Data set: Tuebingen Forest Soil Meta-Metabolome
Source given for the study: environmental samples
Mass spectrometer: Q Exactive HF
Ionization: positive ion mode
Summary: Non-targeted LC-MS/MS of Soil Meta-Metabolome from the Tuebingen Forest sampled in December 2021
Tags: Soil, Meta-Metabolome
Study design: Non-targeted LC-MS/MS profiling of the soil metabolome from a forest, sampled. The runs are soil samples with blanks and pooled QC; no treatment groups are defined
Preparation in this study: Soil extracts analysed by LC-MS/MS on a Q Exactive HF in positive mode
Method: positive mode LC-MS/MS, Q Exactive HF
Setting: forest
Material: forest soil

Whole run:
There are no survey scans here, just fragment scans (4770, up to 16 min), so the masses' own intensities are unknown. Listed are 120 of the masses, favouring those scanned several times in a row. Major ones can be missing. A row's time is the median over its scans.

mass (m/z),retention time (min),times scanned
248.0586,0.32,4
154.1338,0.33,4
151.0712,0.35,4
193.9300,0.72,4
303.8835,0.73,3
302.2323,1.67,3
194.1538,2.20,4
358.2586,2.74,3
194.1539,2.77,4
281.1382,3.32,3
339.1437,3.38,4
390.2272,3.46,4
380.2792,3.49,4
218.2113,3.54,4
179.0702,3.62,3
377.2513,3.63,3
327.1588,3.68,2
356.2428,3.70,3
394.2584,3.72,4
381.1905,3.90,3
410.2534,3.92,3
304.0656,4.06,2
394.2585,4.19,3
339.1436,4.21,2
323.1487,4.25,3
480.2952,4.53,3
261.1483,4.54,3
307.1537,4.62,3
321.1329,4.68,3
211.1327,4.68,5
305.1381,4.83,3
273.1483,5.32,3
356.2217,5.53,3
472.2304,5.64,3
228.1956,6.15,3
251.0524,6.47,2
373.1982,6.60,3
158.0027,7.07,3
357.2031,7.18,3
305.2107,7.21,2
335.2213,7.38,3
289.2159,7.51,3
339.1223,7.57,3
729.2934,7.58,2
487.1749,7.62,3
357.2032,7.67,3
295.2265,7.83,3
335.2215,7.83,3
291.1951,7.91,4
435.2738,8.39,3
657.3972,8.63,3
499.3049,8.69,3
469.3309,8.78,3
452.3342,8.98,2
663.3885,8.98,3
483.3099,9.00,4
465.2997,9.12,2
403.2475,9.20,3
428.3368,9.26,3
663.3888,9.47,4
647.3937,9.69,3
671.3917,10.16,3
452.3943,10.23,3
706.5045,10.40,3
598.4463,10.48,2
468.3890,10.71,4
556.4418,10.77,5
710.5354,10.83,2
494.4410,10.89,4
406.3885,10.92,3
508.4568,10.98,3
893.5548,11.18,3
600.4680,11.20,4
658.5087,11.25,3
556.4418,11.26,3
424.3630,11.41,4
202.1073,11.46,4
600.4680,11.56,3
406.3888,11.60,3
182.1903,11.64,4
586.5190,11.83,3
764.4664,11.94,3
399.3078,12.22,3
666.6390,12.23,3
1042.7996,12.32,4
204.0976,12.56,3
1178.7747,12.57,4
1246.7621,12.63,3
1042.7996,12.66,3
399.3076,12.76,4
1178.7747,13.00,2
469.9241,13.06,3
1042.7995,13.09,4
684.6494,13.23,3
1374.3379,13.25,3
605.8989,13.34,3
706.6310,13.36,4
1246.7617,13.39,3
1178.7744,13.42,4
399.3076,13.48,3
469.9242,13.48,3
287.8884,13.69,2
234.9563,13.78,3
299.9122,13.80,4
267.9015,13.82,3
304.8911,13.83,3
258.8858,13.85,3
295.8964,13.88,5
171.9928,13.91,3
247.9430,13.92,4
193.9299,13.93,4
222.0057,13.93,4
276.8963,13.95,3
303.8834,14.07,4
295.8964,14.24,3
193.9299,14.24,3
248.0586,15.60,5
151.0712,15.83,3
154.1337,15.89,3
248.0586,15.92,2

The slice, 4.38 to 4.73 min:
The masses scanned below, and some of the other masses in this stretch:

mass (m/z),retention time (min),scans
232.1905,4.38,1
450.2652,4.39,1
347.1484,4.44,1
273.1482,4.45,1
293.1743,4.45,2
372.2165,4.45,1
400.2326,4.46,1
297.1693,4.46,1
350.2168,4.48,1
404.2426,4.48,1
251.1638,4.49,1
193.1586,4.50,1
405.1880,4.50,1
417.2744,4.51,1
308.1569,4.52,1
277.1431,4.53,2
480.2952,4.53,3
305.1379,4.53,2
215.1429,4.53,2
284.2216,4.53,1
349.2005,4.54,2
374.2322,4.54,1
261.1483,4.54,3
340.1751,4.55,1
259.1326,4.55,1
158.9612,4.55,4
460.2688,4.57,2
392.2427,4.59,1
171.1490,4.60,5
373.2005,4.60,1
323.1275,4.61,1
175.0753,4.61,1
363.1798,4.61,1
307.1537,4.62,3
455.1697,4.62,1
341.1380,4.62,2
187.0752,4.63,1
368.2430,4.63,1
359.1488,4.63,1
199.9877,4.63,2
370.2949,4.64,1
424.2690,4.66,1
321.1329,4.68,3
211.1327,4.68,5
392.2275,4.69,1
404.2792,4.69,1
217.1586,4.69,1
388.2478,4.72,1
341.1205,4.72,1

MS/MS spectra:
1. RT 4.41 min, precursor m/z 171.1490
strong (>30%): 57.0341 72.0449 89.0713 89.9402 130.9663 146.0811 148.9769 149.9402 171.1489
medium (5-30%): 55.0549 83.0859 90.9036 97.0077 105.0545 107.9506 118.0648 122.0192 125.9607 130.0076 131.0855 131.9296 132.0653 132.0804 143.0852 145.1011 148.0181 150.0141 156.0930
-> Likely formula C9H18N2O ([M+H]+, ion C9H19N2O+). Some main peaks are unassigned, so the spectrum may be mixed.

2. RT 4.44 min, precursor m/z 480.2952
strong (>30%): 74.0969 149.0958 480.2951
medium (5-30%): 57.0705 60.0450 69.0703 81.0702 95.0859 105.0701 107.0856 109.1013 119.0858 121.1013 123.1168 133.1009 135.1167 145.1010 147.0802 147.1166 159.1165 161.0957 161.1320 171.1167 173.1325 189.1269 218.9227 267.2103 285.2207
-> The ion is C26H42NO7+. (p = 0.99).
Peak formulas, by exact mass:
57.0705 C4H9+
60.0450 C2H6NO+
69.0703 C5H9+
74.0969 C4H12N+
81.0702 C6H9+
95.0859 C7H11+
105.0701 C8H9+
107.0856 C8H11+
109.1013 C8H13+
119.0858 C9H11+
123.1168 C9H15+
147.0802 C10H11O+
161.0957 C11H13O+
161.1320 C12H17+
189.1269 C13H17O+
267.2103 C20H27+
285.2207 C20H29O+
480.2951 C26H42NO7+ precursor

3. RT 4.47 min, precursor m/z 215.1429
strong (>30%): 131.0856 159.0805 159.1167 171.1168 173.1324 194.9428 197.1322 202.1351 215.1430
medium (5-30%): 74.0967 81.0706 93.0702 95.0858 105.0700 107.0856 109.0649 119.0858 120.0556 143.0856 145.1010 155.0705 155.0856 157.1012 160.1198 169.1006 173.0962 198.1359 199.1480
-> The ion is C15H19O+. (p = 1.00).
Peak formulas, by exact mass:
81.0706 C6H9+
93.0702 C7H9+
95.0858 C7H11+
105.0700 C8H9+
107.0856 C8H11+
109.0649 C7H9O+
119.0858 C9H11+
143.0856 C11H11+
155.0856 C12H11+
157.1012 C12H13+
159.0805 C11H11O+
169.1006 C13H13+
173.0962 C12H13O+
197.1322 C15H17+
202.1351 C14H18O+•
215.1430 C15H19O+ precursor

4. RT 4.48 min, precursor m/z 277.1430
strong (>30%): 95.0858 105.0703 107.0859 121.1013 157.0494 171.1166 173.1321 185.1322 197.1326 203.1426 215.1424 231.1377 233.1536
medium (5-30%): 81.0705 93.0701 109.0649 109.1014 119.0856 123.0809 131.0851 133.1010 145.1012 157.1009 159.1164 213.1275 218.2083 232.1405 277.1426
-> The ion is C16H21O4+. (p = 0.99).
Peak formulas, by exact mass:
81.0705 C6H9+
93.0701 C7H9+
95.0858 C7H11+
105.0703 C8H9+
107.0859 C8H11+
109.0649 C7H9O+
109.1014 C8H13+
119.0856 C9H11+
123.0809 C8H11O+
157.0494 C7H9O4+
157.1009 C12H13+
185.1322 C14H17+
197.1326 C15H17+
203.1426 C14H19O+
213.1275 C15H17O+
215.1424 C15H19O+
231.1377 C15H19O2+
233.1536 C15H21O2+
277.1426 C16H21O4+ precursor

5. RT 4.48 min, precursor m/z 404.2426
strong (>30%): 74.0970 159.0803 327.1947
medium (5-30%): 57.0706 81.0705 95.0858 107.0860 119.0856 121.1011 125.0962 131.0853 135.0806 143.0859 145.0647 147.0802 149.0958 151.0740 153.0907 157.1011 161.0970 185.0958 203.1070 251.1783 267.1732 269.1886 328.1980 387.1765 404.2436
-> The ion is C23H34NO5+. (p = 0.98).
Peak formulas, by exact mass:
57.0706 C4H9+
81.0705 C6H9+
95.0858 C7H11+
107.0860 C8H11+
119.0856 C9H11+
125.0962 C8H13O+
135.0806 C9H11O+
143.0859 C11H11+
145.0647 C10H9O+
147.0802 C10H11O+
153.0907 C9H13O2+
157.1011 C12H13+
159.0803 C11H11O+
161.0970 C11H13O+
185.0958 C13H13O+
203.1070 C13H15O2+
327.1947 C21H27O3+
404.2436 C23H34NO5+ precursor

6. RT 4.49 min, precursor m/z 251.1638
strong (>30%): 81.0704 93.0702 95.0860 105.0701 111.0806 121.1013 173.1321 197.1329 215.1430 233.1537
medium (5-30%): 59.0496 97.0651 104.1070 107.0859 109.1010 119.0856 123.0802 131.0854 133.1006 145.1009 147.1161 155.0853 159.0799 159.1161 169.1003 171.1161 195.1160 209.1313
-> Likely formula C15H22O3 ([M+H]+, ion C15H23O3+). (p = 0.98).
Peak formulas, by exact mass:
59.0496 C3H7O+
81.0704 C6H9+
93.0702 C7H9+
95.0860 C7H11+
97.0651 C6H9O+
105.0701 C8H9+
107.0859 C8H11+
109.1010 C8H13+
111.0806 C7H11O+
119.0856 C9H11+
123.0802 C8H11O+
155.0853 C12H11+
169.1003 C13H13+
197.1329 C15H17+
215.1430 C15H19O+
233.1537 C15H21O2+

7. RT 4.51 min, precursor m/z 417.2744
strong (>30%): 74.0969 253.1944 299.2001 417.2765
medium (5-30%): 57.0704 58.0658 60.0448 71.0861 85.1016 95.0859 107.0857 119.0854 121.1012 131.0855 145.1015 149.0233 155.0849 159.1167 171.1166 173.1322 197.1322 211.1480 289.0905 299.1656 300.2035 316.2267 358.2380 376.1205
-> The ion is C24H37N2O4+. This ion alone may not settle the call. (p = 0.97).
Peak formulas, by exact mass:
57.0704 C4H9+
58.0658 C3H8N+
60.0448 C2H6NO+
71.0861 C5H11+
74.0969 C4H12N+
85.1016 C6H13+
95.0859 C7H11+
107.0857 C8H11+
119.0854 C9H11+
149.0233 C8H5O3+
155.0849 C12H11+
197.1322 C15H17+
211.1480 C16H19+
253.1944 C19H25+
299.2001 C20H27O2+
316.2267 C20H30NO2+
358.2380 C22H32NO3+
417.2765 C24H37N2O4+ precursor

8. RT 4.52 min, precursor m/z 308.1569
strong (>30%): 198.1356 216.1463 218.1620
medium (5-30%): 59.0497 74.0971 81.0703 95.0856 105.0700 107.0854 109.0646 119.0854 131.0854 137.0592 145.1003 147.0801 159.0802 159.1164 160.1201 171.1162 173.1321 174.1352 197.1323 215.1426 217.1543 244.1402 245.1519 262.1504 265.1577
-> The ion is C17H23O5+. What was isolated is the M+1 isotope of that ion.

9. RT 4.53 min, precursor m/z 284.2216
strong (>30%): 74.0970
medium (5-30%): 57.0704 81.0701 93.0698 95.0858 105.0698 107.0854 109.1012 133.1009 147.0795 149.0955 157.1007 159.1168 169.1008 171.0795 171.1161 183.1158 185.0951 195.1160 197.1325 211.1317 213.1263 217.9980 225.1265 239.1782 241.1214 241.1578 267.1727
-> The ion is C16H30NO3+. (p = 0.99).
Peak formulas, by exact mass:
57.0704 C4H9+
81.0701 C6H9+
93.0698 C7H9+
95.0858 C7H11+
105.0698 C8H9+
107.0854 C8H11+
109.1012 C8H13+
147.0795 C10H11O+

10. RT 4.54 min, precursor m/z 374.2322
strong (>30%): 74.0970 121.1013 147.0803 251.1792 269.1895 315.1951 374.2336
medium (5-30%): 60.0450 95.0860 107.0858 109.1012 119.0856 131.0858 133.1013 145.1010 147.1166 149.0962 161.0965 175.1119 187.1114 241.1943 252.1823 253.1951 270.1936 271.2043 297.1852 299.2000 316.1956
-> The ion is C22H32NO4+. (p = 0.92).
Peak formulas, by exact mass:
60.0450 C2H6NO+
74.0970 C4H12N+
95.0860 C7H11+
107.0858 C8H11+
109.1012 C8H13+
119.0856 C9H11+
147.0803 C10H11O+
161.0965 C11H13O+
175.1119 C12H15O+
187.1114 C13H15O+
241.1943 C18H25+
251.1792 C19H23+
253.1951 C19H25+
269.1895 C19H25O+
297.1852 C20H25O2+
299.2000 C20H27O2+
315.1951 C20H27O3+
374.2336 C22H32NO4+ precursor

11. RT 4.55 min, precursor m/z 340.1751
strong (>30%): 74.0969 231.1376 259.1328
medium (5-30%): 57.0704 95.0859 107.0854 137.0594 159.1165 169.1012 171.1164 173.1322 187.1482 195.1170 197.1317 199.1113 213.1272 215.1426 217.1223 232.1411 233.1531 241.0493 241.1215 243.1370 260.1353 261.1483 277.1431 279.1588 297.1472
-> The ion is C17H26NO6+. (p = 0.92).
Peak formulas, by exact mass:
57.0704 C4H9+
95.0859 C7H11+
107.0854 C8H11+
137.0594 C8H9O2+
169.1012 C13H13+
187.1482 C14H19+
195.1170 C15H15+
197.1317 C15H17+
199.1113 C14H15O+
213.1272 C15H17O+
215.1426 C15H19O+
217.1223 C14H17O2+
231.1376 C15H19O2+
233.1531 C15H21O2+
241.1215 C16H17O2+
259.1328 C16H19O3+
261.1483 C16H21O3+
277.1431 C16H21O4+
279.1588 C16H23O4+

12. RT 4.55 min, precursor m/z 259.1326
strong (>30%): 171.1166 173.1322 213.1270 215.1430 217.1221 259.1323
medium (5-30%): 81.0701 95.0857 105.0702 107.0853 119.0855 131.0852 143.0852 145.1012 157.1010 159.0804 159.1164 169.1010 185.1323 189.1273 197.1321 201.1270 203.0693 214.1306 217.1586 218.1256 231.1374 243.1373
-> The ion is C16H19O3+. (p = 0.99).
Peak formulas, by exact mass:
81.0701 C6H9+
95.0857 C7H11+
105.0702 C8H9+
107.0853 C8H11+
119.0855 C9H11+
143.0852 C11H11+
157.1010 C12H13+
159.0804 C11H11O+
169.1010 C13H13+
185.1323 C14H17+
189.1273 C13H17O+
197.1321 C15H17+
201.1270 C14H17O+
213.1270 C15H17O+
215.1430 C15H19O+
217.1221 C14H17O2+
231.1374 C15H19O2+
259.1323 C16H19O3+ precursor

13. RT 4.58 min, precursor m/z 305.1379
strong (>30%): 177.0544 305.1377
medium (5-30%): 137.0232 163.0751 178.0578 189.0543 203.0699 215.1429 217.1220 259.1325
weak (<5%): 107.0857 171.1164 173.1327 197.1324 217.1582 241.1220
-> Likely formula C17H20O5 ([M+H]+, ion C17H21O5+). (p = 0.96). Likely class: Prenol lipids.
Ranked candidates for C17H20O5 [M+H]+:
0.09 CC1(C(=O)O)CCCC2(C)c3cc(O)c(O)cc3C(=O)CC12 (in silico)
0.06 CC1(C(=O)O)CCCC2(C)c3ccc(O)c(O)c3C(=O)CC12 (in silico)
0.85 none of these
Peak formulas, by exact mass:
107.0857 C8H11+
137.0232 C7H5O3+
163.0751 C10H11O2+
177.0544 C10H9O3+
189.0543 C11H9O3+
203.0699 C12H11O3+
215.1429 C15H19O+
217.1220 C14H17O2+
259.1325 C16H19O3+
305.1377 C17H21O5+ precursor

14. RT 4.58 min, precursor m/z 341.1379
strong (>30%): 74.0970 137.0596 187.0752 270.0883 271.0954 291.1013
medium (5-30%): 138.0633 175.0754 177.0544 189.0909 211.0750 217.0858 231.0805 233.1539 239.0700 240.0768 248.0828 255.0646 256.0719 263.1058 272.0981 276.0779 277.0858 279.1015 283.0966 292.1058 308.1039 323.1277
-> The ion is C20H21O5+. (p = 1.00).
Peak formulas, by exact mass:
137.0596 C8H9O2+
175.0754 C11H11O2+
177.0544 C10H9O3+
187.0752 C12H11O2+
189.0909 C12H13O2+
211.0750 C14H11O2+
217.0858 C13H13O3+
231.0805 C17H11O+
239.0700 C15H11O3+
248.0828 C17H12O2+•
255.0646 C15H11O4+
270.0883 C16H14O4+•
276.0779 C18H12O3+•
277.0858 C18H13O3+
279.1015 C18H15O3+
283.0966 C17H15O4+
291.1013 C19H15O3+
308.1039 C19H16O4+•
323.1277 C20H19O4+

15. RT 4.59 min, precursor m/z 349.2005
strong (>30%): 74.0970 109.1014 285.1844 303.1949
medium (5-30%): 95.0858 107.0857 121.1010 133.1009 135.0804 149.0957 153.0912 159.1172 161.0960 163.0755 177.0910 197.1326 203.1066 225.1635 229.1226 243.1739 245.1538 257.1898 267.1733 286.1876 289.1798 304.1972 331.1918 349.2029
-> Likely formula C20H28O5 ([M+H]+, ion C20H29O5+). (p = 0.94).
Peak formulas, by exact mass:
95.0858 C7H11+
107.0857 C8H11+
109.1014 C8H13+
135.0804 C9H11O+
153.0912 C9H13O2+
161.0960 C11H13O+
163.0755 C10H11O2+
177.0910 C11H13O2+
197.1326 C15H17+
203.1066 C13H15O2+
225.1635 C17H21+
229.1226 C15H17O2+
243.1739 C17H23O+
245.1538 C16H21O2+
257.1898 C18H25O+
285.1844 C19H25O2+
289.1798 C18H25O3+
303.1949 C19H27O3+
349.2029 C20H29O5+ precursor

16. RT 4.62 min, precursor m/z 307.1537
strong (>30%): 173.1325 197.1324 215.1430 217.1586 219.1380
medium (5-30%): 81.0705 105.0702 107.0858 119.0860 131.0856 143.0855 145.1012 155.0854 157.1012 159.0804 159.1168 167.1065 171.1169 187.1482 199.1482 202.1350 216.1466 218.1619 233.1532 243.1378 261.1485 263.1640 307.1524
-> Likely formula C17H22O5 ([M+H]+, ion C17H23O5+). (p = 0.94).
Ranked candidates for C17H22O5 [M+H]+:
0.24 Tenulin, CC1CC2OC(=O)C3(C)C2C(OC3(C)O)C2(C)C(=O)C=CC12
0.08 CC1CCC23C4C(=O)OC2(C1)OC1OC(=O)C4C1(C)C3(C)C
0.05 CC12C(=O)OC3CC4C(=O)CCCC4C4(CCC1(O)OC4)C32
0.63 none of these
Peak formulas, by exact mass:
81.0705 C6H9+
105.0702 C8H9+
107.0858 C8H11+
119.0860 C9H11+
143.0855 C11H11+
155.0854 C12H11+
157.1012 C12H13+
159.0804 C11H11O+
167.1065 C10H15O2+
187.1482 C14H19+
197.1324 C15H17+
199.1482 C15H19+
202.1350 C14H18O+•
215.1430 C15H19O+
217.1586 C15H21O+
219.1380 C14H19O2+
233.1532 C15H21O2+
243.1378 C16H19O2+
261.1485 C16H21O3+
263.1640 C16H23O3+
307.1524 C17H23O5+ precursor

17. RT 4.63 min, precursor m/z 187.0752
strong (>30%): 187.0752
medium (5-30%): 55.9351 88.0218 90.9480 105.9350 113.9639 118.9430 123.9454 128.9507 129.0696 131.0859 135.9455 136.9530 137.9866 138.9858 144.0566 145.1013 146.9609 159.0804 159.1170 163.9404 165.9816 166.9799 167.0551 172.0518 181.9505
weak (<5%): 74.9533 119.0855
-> The ion is C12H11O2+. This scan alone may not settle the call.

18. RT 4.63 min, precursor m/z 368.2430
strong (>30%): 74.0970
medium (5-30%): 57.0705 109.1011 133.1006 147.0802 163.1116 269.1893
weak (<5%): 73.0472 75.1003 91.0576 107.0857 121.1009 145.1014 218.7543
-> The ion is C20H34NO5+. (p = 0.98).
Peak formulas, by exact mass:
57.0705 C4H9+
109.1011 C8H13+
147.0802 C10H11O+
163.1116 C11H15O+
269.1893 C19H25O+

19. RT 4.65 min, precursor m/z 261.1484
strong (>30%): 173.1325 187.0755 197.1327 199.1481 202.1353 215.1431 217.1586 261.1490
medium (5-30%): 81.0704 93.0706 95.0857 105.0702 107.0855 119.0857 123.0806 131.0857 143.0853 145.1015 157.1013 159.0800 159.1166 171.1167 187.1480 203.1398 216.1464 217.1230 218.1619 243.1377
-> The ion is C16H21O3+. (p = 1.00).
Peak formulas, by exact mass:
81.0704 C6H9+
93.0706 C7H9+
95.0857 C7H11+
105.0702 C8H9+
107.0855 C8H11+
119.0857 C9H11+
123.0806 C8H11O+
143.0853 C11H11+
157.1013 C12H13+
159.0800 C11H11O+
187.0755 C12H11O2+
187.1480 C14H19+
197.1327 C15H17+
199.1481 C15H19+
202.1353 C14H18O+•
215.1431 C15H19O+
217.1230 C14H17O2+
217.1586 C15H21O+
243.1377 C16H19O2+
261.1490 C16H21O3+ precursor

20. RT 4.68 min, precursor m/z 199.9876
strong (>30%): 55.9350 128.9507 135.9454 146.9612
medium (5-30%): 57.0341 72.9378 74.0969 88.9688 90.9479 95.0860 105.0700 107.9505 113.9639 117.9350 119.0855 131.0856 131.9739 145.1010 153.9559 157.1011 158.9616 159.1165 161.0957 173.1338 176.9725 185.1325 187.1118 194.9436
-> Likely inorganic or metal-containing ion. (p = 0.80)

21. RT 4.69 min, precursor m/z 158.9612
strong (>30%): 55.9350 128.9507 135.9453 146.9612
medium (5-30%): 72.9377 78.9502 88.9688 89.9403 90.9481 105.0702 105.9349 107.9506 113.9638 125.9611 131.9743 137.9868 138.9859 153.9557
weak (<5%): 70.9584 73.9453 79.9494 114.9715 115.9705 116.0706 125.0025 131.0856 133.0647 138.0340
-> Likely inorganic or metal-containing ion. (p = 0.80)

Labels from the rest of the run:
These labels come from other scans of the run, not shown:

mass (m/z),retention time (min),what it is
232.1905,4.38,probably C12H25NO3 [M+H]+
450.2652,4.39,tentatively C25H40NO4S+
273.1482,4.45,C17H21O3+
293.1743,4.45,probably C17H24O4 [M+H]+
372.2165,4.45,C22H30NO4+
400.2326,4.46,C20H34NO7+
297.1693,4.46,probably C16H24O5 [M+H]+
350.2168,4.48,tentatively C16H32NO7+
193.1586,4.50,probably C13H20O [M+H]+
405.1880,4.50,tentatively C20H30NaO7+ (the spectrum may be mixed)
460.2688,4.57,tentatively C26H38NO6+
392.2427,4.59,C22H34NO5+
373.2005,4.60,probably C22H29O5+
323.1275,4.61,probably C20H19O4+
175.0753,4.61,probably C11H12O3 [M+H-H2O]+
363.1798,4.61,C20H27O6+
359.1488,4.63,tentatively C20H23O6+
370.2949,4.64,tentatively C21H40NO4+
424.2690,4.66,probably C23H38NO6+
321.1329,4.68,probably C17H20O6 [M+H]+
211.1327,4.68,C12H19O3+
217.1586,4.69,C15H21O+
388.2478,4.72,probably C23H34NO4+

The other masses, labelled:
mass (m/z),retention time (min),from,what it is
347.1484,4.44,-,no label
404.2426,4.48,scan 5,C23H34NO5+
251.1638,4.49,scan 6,probably C15H22O3 [M+H]+
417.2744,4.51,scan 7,probably C24H37N2O4+
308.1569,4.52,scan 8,perhaps an isotope peak of C17H23O5+
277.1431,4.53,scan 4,C16H21O4+
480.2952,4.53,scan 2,C26H42NO7+
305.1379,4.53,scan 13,probably C17H20O5 [M+H]+
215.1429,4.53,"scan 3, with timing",probably [M+H-2H2O]+ of the molecule that gives 251.1638 (C15H22O3)
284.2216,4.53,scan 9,C16H30NO3+
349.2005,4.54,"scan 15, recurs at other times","probably C20H28O5 [M+H]+ (perhaps background, or a peak's tail)"
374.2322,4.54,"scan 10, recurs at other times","C22H32NO4+ (perhaps background, or a peak's tail)"
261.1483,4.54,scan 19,C16H21O3+
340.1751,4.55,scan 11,C17H26NO6+
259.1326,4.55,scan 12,C16H19O3+
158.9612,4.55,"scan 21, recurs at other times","probably an inorganic or metal-containing ion (perhaps background, or a peak's tail)"
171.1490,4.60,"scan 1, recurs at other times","probably C9H18N2O [M+H]+ (the spectrum may be mixed) (perhaps background, or a peak's tail)"
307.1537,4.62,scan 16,probably C17H22O5 [M+H]+
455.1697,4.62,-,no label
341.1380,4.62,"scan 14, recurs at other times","C20H21O5+ (perhaps background, or a peak's tail)"
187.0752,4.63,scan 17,probably C12H11O2+
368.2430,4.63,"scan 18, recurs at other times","C20H34NO5+ (perhaps background, or a peak's tail)"
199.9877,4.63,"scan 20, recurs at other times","probably an inorganic or metal-containing ion (perhaps background, or a peak's tail)"
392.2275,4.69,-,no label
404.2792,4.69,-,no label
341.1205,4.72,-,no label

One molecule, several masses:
- At 4.49 min, 2 masses probably come from one molecule, C15H22O3: 251.1638 [M+H]+ and 215.1429 [M+H-2H2O]+.